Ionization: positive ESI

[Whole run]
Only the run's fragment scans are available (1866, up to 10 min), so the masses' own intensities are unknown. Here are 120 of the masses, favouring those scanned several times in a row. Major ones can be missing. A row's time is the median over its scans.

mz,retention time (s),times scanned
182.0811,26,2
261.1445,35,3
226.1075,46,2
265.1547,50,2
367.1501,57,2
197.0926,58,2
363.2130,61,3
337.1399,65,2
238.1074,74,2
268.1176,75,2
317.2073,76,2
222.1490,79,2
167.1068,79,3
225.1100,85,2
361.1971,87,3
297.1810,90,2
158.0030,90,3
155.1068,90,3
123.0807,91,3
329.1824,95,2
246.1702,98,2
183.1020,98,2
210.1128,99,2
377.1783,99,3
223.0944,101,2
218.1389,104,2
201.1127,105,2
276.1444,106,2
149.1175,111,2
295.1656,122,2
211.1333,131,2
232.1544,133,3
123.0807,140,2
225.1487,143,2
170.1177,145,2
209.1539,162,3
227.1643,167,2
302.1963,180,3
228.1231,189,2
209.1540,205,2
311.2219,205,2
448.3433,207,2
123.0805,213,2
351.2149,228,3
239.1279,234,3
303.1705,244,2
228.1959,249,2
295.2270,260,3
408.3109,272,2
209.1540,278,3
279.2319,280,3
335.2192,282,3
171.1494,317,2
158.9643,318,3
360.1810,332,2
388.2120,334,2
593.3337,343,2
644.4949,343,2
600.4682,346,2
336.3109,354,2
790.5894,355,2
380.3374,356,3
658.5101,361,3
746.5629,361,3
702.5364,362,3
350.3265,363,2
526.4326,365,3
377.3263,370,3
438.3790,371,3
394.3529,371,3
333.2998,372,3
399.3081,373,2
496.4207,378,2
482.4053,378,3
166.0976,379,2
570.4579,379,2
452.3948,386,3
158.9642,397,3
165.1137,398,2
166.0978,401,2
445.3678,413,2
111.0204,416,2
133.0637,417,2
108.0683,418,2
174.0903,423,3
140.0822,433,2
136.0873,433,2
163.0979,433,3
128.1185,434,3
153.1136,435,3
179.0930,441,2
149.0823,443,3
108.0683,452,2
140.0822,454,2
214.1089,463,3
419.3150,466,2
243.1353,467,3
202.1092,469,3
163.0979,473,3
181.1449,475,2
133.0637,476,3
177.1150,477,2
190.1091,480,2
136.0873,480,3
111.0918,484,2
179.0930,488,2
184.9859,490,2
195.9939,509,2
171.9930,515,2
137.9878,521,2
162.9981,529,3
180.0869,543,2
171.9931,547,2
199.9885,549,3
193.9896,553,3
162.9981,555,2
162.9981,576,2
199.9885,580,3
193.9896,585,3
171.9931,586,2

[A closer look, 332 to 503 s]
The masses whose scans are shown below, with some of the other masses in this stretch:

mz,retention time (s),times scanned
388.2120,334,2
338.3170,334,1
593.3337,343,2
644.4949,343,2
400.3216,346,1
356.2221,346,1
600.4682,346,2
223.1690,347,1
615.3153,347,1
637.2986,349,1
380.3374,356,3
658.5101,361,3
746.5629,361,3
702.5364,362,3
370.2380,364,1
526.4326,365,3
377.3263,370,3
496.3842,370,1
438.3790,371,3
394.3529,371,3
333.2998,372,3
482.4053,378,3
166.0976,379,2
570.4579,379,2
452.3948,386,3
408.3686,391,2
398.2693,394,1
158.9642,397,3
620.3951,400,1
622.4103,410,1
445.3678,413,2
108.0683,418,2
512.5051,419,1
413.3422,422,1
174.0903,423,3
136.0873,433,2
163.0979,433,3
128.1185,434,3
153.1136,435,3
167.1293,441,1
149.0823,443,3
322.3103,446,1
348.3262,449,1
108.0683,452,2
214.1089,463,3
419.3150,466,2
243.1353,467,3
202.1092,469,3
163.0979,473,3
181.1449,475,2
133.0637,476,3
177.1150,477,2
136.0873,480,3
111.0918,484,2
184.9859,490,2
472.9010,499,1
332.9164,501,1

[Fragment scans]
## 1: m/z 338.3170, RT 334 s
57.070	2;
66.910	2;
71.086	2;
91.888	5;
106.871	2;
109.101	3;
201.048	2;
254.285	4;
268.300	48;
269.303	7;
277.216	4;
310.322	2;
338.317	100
Tentative formulas, best first: C20H40N3O+ 0.71. Top candidate: [M+H]+ of C20H39N3O. Under C20H40N3O+: fragment formulas: 310.322 C19H40N3+, 268.300 C18H38N+, 254.285 C17H36N+, 109.101 C8H13+, 71.086 C5H11+, 57.070 C4H9+. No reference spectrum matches.

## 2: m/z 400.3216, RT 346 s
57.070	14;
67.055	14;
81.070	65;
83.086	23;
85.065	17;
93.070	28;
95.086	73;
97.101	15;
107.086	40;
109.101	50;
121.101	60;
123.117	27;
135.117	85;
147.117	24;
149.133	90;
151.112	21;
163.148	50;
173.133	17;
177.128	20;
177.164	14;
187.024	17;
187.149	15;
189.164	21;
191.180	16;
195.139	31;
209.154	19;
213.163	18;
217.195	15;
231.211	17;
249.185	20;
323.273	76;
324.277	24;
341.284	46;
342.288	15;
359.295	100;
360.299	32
The ion is C26H42NO2+. Class: Steroids and steroid derivatives.
Peaks: 359.295: C24H39O2+ (C2H3N lost) | 341.284: C24H37O+ (C2H5NO lost) | 323.273: C24H35+ (C2H7NO2 lost) | 249.185: C16H25O2+ | 231.211: C17H27+ | 217.195: C16H25+ | 213.163: C16H21+ | 209.154: C13H21O2+ | 195.139: C12H19O2+ | 191.180: C14H23+ | 189.164: C14H21+ | 187.149: C14H19+ | 177.164: C13H21+ | 177.128: C12H17O+ | 173.133: C13H17+ | 163.148: C12H19+ | 151.112: C10H15O+ | 149.133: C11H17+ | 147.117: C11H15+ | 135.117: C10H15+ | 123.117: C9H15+ | 121.101: C9H13+ | 109.101: C8H13+ | 107.086: C8H11+ | 97.101: C7H13+ | 95.086: C7H11+ | 93.070: C7H9+ | 85.065: C5H9O+ | 83.086: C6H11+ | 81.070: C6H9+ | 67.055: C5H7+ | 57.070: C4H9+

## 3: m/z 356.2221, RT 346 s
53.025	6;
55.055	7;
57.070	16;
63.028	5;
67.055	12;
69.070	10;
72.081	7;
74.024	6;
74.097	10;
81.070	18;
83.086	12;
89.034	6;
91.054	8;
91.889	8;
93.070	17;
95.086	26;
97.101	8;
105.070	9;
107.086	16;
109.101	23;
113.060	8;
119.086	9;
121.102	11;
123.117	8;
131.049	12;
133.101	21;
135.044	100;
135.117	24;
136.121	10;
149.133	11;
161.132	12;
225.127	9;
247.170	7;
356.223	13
The ion is C22H30NO3+.
Peaks: 356.223: C22H30NO3+ (precursor) | 247.170: C16H23O2+ | 225.127: C16H17O+ | 161.132: C12H17+ | 149.133: C11H17+ | 135.117: C10H15+ | 135.044: C8H7O2+ | 133.101: C10H13+ | 131.049: C9H7O+ | 123.117: C9H15+ | 121.102: C9H13+ | 119.086: C9H11+ | 113.060: C6H9O2+ | 109.101: C8H13+ | 107.086: C8H11+ | 105.070: C8H9+ | 97.101: C7H13+ | 95.086: C7H11+ | 93.070: C7H9+ | 91.054: C7H7+ | 83.086: C6H11+ | 81.070: C6H9+ | 74.097: C4H12N+ | 74.024: C2H4NO2+ | 72.081: C4H10N+ | 69.070: C5H9+ | 67.055: C5H7+ | 57.070: C4H9+ | 55.055: C4H7+

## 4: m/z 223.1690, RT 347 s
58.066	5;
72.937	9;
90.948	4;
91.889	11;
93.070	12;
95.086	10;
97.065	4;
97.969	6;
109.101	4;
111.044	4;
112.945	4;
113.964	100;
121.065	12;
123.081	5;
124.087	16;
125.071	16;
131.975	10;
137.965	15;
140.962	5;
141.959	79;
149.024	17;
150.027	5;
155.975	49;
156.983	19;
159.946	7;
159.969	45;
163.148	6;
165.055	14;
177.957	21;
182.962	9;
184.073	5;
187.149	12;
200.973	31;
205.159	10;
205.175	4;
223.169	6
Ion formula probably C14H23O2+. Much of the strong signal is not assigned to this ion.

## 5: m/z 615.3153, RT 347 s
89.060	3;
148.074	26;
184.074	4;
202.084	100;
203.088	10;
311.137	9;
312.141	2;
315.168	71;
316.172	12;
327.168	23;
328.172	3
C33H44N4NaO6+; most likely C33H44N4O6 as [M+Na]+. No structure assigned. Class: Tetrapyrroles and derivatives.
Peaks: 327.168: C17H24N2NaO3+ | 315.168: C16H24N2NaO3+ | 311.137: C16H20N2NaO3+ | 202.084: C10H13NNaO2+ | 148.074: C7H11NNaO+
Structure candidates for C33H44N4O6 [M+Na]+, most likely first: 14% C=CC1=C(C)C(Cc2[nH]c(CC3=C(CCC(=O)O)C(C)C(=CC4NC(=O)C(C)C4CC)N3)c(CCC(=O)O)c2C)NC1=O | 86% not listed

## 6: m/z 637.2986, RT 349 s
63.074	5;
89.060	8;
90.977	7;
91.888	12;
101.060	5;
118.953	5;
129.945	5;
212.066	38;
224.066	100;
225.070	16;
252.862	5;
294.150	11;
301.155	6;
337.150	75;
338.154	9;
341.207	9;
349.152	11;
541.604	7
Appears at about the same time as scan 5, and the two masses fit one molecule, C33H44N4O6, as [M+Na]+ there and [M+2Na-H]+ here. From this scan alone: By mass alone: 101.060 C5H9O2+, 89.060 C4H9O2+. No confident formula. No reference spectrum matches.

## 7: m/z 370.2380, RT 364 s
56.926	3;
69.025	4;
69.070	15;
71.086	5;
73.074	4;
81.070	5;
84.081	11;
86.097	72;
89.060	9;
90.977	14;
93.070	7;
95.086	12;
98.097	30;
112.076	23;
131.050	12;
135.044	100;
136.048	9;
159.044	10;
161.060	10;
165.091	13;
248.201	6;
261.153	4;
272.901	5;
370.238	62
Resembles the [M+H]+ spectrum of Piperolein B (O=C(CCCCCCC=Cc1ccc2c(c1)OCO2)N1CCCCC1, m/z 344.2220); the precursor differs by +C2H2. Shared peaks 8, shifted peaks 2. That gives C23H31NO3 ([M+H]+). The link is tentative.
Peaks: 370.238: C23H32NO3+ (precursor) | 248.201: C16H26NO+ | 161.060: C10H9O2+ | 135.044: C8H7O2+ | 131.050: C9H7O+ | 112.076: C6H10NO+ | 98.097: C6H12N+ | 95.086: C7H11+ | 93.070: C7H9+ | 86.097: C5H12N+ | 84.081: C5H10N+ | 69.070: C5H9+

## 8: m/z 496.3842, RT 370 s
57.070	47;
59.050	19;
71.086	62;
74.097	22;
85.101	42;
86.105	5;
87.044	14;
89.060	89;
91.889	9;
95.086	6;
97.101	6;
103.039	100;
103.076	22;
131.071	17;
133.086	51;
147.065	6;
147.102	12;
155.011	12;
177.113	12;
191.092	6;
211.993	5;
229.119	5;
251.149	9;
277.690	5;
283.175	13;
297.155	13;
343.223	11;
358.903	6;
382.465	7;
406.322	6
The ion is C25H54NO8+. Class: Carboxylic acids and derivatives.
Peaks: 297.155: C12H25O8+ | 283.175: C12H27O7+ | 251.149: C11H23O6+ | 191.092: C8H15O5+ | 177.113: C8H17O4+ | 147.102: C7H15O3+ | 147.065: C6H11O4+ | 133.086: C6H13O3+ | 131.071: C6H11O3+ | 103.076: C5H11O2+ | 103.039: C4H7O3+ | 97.101: C7H13+ | 95.086: C7H11+ | 89.060: C4H9O2+ | 87.044: C4H7O2+ | 85.101: C6H13+ | 71.086: C5H11+ | 59.050: C3H7O+ | 57.070: C4H9+

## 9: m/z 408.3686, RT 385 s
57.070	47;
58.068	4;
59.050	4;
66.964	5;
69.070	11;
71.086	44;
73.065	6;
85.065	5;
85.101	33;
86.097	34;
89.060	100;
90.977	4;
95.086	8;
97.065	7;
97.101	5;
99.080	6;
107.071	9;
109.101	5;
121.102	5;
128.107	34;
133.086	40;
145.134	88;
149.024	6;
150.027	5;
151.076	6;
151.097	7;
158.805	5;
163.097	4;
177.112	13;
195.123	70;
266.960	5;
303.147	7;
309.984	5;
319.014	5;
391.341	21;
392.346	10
The ion is C22H50NO5+.
Peaks: 391.341: C22H47O5+ (NH3 lost) | 195.123: C8H19O5+ | 163.097: C7H15O4+ | 151.097: C6H15O4+ | 121.102: C9H13+ | 109.101: C8H13+ | 107.071: C4H11O3+ | 99.080: C6H11O+ | 97.101: C7H13+ | 97.065: C6H9O+ | 95.086: C7H11+ | 85.101: C6H13+ | 85.065: C5H9O+ | 73.065: C4H9O+ | 71.086: C5H11+ | 69.070: C5H9+ | 59.050: C3H7O+ | 57.070: C4H9+

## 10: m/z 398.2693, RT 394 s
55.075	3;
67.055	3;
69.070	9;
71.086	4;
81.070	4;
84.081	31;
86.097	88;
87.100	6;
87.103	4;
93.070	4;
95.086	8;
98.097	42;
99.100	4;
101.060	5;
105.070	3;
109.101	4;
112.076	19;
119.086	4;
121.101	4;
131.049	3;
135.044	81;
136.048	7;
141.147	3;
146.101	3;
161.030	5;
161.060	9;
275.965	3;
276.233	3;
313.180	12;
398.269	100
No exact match. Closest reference: Piperolein B, O=C(CCCCCCC=Cc1ccc2c(c1)OCO2)N1CCCCC1 ([M+H]+ 344.2220), shifted by +54.0470 (+C4H6). 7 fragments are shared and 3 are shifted. Ion C25H36NO3+, neutral C25H35NO3. The link is tentative.
Peaks: 398.269: C25H36NO3+ (precursor) | 313.180: C20H25O3+ (C5H11N lost) | 276.233: C18H30NO+ | 161.060: C10H9O2+ | 135.044: C8H7O2+ | 131.049: C9H7O+ | 121.101: C9H13+ | 112.076: C6H10NO+ | 105.070: C8H9+ | 98.097: C6H12N+ | 95.086: C7H11+ | 86.097: C5H12N+ | 84.081: C5H10N+ | 69.070: C5H9+ | 67.055: C5H7+

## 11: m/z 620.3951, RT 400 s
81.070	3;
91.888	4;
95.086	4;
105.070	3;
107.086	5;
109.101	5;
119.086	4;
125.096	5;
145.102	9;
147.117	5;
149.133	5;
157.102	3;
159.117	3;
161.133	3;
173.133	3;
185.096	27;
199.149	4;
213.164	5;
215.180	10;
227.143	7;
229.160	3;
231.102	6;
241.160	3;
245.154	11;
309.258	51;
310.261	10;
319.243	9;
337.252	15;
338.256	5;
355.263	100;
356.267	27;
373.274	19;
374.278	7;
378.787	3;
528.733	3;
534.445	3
C38H54NO6+; most likely C38H50O6 as [M+NH4]+. No structure assigned. Class: Steroids and steroid derivatives.
Peaks: 373.274: C24H37O3+ | 355.263: C24H35O2+ | 337.252: C24H33O+ | 319.243: C24H31+ | 309.258: C23H33+ | 245.154: C16H21O2+ | 231.102: C14H15O3+ | 227.143: C16H19O+ | 215.180: C16H23+ | 213.164: C16H21+ | 185.096: C13H13O+ | 149.133: C11H17+ | 147.117: C11H15+ | 145.102: C11H13+ | 125.096: C8H13O+ | 109.101: C8H13+ | 107.086: C8H11+ | 95.086: C7H11+
Structure candidates for C38H50O6 [M+NH4]+, most likely first: 21% COc1ccc2cc(C(C)C(=O)OC3CCC4(C)C(CCC5C4CC(=O)C4(C)C(C(C)CCC(=O)O)CCC54)C3)ccc2c1 (in silico) | 79% not listed

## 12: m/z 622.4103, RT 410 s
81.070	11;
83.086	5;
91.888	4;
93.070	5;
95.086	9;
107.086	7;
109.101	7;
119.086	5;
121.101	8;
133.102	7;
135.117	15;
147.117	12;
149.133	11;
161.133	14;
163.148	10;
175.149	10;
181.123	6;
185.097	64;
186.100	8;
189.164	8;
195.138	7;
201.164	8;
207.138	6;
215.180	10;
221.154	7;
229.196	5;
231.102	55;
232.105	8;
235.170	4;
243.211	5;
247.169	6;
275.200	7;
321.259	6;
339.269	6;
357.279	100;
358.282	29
C38H56NO6+; most likely C38H52O6 as [M+NH4]+. No structure assigned. Class: Steroids and steroid derivatives.
Peaks: 357.279: C24H37O2+ | 339.269: C24H35O+ | 321.259: C24H33+ | 275.200: C18H27O2+ | 247.169: C16H23O2+ | 243.211: C18H27+ | 231.102: C14H15O3+ | 229.196: C17H25+ | 221.154: C14H21O2+ | 215.180: C16H23+ | 207.138: C13H19O2+ | 201.164: C15H21+ | 195.138: C12H19O2+ | 189.164: C14H21+ | 185.097: C13H13O+ | 181.123: C11H17O2+ | 175.149: C13H19+ | 163.148: C12H19+ | 161.133: C12H17+ | 149.133: C11H17+ | 147.117: C11H15+ | 135.117: C10H15+ | 133.102: C10H13+ | 121.101: C9H13+ | 119.086: C9H11+ | 109.101: C8H13+ | 107.086: C8H11+ | 95.086: C7H11+ | 93.070: C7H9+ | 83.086: C6H11+ | 81.070: C6H9+
Structure candidates for C38H52O6 [M+NH4]+, most likely first: 9% COc1ccc2cc(C(C)C(=O)OC3CCC4(C)C(C3)CC(O)C3C4CCC4(C)C(C(C)CCC(=O)O)CCC34)ccc2c1 (in silico) | 3% COc1ccc2cc(C(C)C(=O)OC3CCC4(C)C(CCC5C4CC(O)C4(C)C(C(C)CCC(=O)O)CCC54)C3)ccc2c1 (in silico) | 88% not listed

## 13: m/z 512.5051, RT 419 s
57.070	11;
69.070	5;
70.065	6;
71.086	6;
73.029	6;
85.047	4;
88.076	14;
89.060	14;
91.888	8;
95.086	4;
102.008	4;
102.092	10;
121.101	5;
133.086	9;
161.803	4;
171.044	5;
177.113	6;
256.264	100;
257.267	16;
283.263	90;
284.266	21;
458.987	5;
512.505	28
The ion is C32H66NO3+.
Peaks: 512.505: C32H66NO3+ (precursor) | 283.263: C18H35O2+ | 256.264: C16H34NO+ | 121.101: C9H13+ | 102.092: C5H12NO+ | 95.086: C7H11+ | 88.076: C4H10NO+ | 73.029: C3H5O2+ | 71.086: C5H11+ | 70.065: C4H8N+ | 69.070: C5H9+ | 57.070: C4H9+
Structure candidates for C32H65NO3 [M+H]+, most likely first: 11% 2-[dodecyl(2-hydroxyethyl)amino]ethyl hexadecanoate, CCCCCCCCCCCCCCCC(=O)OCCN(CCO)CCCCCCCCCCCC | 89% not listed

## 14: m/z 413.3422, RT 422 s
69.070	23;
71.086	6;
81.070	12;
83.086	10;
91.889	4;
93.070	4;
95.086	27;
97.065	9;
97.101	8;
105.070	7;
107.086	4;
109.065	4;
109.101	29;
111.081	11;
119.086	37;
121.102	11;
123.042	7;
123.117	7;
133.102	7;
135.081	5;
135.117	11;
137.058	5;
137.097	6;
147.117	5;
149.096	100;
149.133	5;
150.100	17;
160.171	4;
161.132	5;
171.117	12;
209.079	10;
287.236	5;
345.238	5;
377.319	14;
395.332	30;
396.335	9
The ion is C28H45O2+.
Peaks: 395.332: C28H43O+ (H2O lost) | 377.319: C28H41+ (2 H2O lost) | 171.117: C13H15+ | 161.132: C12H17+ | 149.133: C11H17+ | 149.096: C10H13O+ | 147.117: C11H15+ | 137.097: C9H13O+ | 135.117: C10H15+ | 135.081: C9H11O+ | 133.102: C10H13+ | 123.117: C9H15+ | 121.102: C9H13+ | 119.086: C9H11+ | 111.081: C7H11O+ | 109.101: C8H13+ | 107.086: C8H11+ | 105.070: C8H9+ | 97.101: C7H13+ | 97.065: C6H9O+ | 95.086: C7H11+ | 93.070: C7H9+ | 83.086: C6H11+ | 81.070: C6H9+ | 71.086: C5H11+ | 69.070: C5H9+

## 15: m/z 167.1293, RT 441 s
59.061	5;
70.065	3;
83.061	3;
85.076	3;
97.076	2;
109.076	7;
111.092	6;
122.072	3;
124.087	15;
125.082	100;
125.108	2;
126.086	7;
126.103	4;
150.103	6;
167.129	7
The ion is C8H15N4+.
Peaks: 167.129: C8H15N4+ (precursor) | 150.103: C8H12N3+ (NH3 lost) | 125.082: C5H9N4+ (C3H6 lost) | 124.087: C6H10N3+ (C2H5N lost) | 111.092: C6H11N2+ (C2H4N2 lost) | 109.076: C6H9N2+ (C2H6N2 lost) | 59.061: C2H7N2+

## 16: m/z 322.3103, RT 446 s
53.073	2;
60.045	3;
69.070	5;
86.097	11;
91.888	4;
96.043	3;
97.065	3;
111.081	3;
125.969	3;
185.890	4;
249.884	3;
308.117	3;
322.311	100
Ion formula probably C21H40NO+.
Peaks: 322.311: C21H40NO+ (precursor) | 111.081: C7H11O+ | 97.065: C6H9O+ | 86.097: C5H12N+ | 69.070: C5H9+ | 60.045: C2H6NO+

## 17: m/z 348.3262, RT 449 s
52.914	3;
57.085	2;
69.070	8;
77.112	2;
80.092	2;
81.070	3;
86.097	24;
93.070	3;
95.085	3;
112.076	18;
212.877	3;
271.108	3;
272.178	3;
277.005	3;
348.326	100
The ion is C23H42NO+. Class: Piperidines.
Peaks: 348.326: C23H42NO+ (precursor) | 112.076: C6H10NO+ | 95.085: C7H11+ | 93.070: C7H9+ | 86.097: C5H12N+ | 81.070: C6H9+ | 69.070: C5H9+

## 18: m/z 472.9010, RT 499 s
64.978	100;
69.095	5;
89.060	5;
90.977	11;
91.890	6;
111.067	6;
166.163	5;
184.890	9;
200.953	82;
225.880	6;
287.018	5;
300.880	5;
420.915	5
By mass alone: 111.067 C4H7N4+, 89.060 C4H9O2+. No confident formula. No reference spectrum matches.

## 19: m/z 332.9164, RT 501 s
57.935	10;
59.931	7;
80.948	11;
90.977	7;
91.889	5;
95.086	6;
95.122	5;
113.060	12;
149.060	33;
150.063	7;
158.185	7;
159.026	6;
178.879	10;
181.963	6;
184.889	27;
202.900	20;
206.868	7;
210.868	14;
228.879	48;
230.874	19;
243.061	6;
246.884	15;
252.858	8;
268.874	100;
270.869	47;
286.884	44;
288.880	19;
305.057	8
Reads as inorganic or metal-containing ion.

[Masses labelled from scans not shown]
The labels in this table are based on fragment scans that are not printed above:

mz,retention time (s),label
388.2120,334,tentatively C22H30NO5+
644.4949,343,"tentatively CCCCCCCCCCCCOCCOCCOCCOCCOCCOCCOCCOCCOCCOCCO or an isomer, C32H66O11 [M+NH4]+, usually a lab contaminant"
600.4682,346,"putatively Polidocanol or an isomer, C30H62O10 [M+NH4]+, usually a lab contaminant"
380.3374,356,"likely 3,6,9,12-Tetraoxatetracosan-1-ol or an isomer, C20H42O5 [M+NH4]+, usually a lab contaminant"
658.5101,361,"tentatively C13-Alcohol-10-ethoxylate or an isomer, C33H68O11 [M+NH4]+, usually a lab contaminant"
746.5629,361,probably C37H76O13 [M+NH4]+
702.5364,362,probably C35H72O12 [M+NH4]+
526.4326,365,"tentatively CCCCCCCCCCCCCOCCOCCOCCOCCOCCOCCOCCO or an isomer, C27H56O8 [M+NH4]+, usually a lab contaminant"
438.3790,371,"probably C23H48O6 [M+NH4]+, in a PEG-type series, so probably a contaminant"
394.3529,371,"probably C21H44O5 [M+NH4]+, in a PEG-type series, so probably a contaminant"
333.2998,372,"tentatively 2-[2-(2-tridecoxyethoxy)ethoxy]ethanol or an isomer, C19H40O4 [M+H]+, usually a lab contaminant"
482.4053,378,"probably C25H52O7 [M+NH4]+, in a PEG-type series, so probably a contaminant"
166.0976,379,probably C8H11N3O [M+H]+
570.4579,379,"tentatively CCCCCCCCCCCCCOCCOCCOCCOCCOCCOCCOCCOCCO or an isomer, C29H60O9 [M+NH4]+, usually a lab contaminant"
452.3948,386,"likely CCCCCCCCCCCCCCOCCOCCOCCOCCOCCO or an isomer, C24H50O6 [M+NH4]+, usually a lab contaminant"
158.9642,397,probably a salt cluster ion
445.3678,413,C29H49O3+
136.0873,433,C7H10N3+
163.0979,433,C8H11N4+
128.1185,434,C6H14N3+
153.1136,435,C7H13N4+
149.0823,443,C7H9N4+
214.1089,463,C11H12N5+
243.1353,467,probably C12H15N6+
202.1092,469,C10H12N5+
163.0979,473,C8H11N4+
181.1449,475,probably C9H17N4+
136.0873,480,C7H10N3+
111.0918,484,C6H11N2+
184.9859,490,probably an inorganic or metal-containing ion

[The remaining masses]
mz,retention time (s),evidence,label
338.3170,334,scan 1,no label
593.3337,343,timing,probably [M+H]+ of the molecule that gives 615.3153 (C33H44N4O6)
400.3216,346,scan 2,C26H42NO2+
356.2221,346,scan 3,C22H30NO3+
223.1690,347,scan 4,tentatively C14H23O2+ (the spectrum may be mixed)
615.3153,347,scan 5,probably C33H44N4O6 [M+Na]+
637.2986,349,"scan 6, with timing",probably [M+2Na-H]+ of the molecule that gives 615.3153 (C33H44N4O6)
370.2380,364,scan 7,probably C23H31NO3 [M+H]+
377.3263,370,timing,"probably [M+H]+ of the molecule that gives 394.3529 (C21H44O5), in a PEG-type series, so probably a contaminant"
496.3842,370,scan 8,C25H54NO8+
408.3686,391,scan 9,C22H50NO5+
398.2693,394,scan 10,probably C25H35NO3 [M+H]+
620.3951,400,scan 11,probably C38H50O6 [M+NH4]+
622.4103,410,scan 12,probably C38H52O6 [M+NH4]+
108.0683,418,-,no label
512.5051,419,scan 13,C32H66NO3+
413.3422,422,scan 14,C28H45O2+
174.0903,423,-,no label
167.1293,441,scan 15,C8H15N4+
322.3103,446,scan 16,tentatively C21H40NO+
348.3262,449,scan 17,C23H42NO+
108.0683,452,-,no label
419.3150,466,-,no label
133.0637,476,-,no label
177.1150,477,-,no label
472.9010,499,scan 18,no label
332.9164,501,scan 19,probably an inorganic or metal-containing ion

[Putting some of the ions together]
- At 347 s, 3 masses probably come from one molecule, C33H44N4O6: 615.3153 [M+Na]+, 593.3337 [M+H]+ and 637.2986 [M+2Na-H]+.
- At 371 s, 2 masses probably come from one molecule, C21H44O5, in a PEG-type series, so probably a contaminant: 394.3529 [M+NH4]+ and 377.3263 [M+H]+.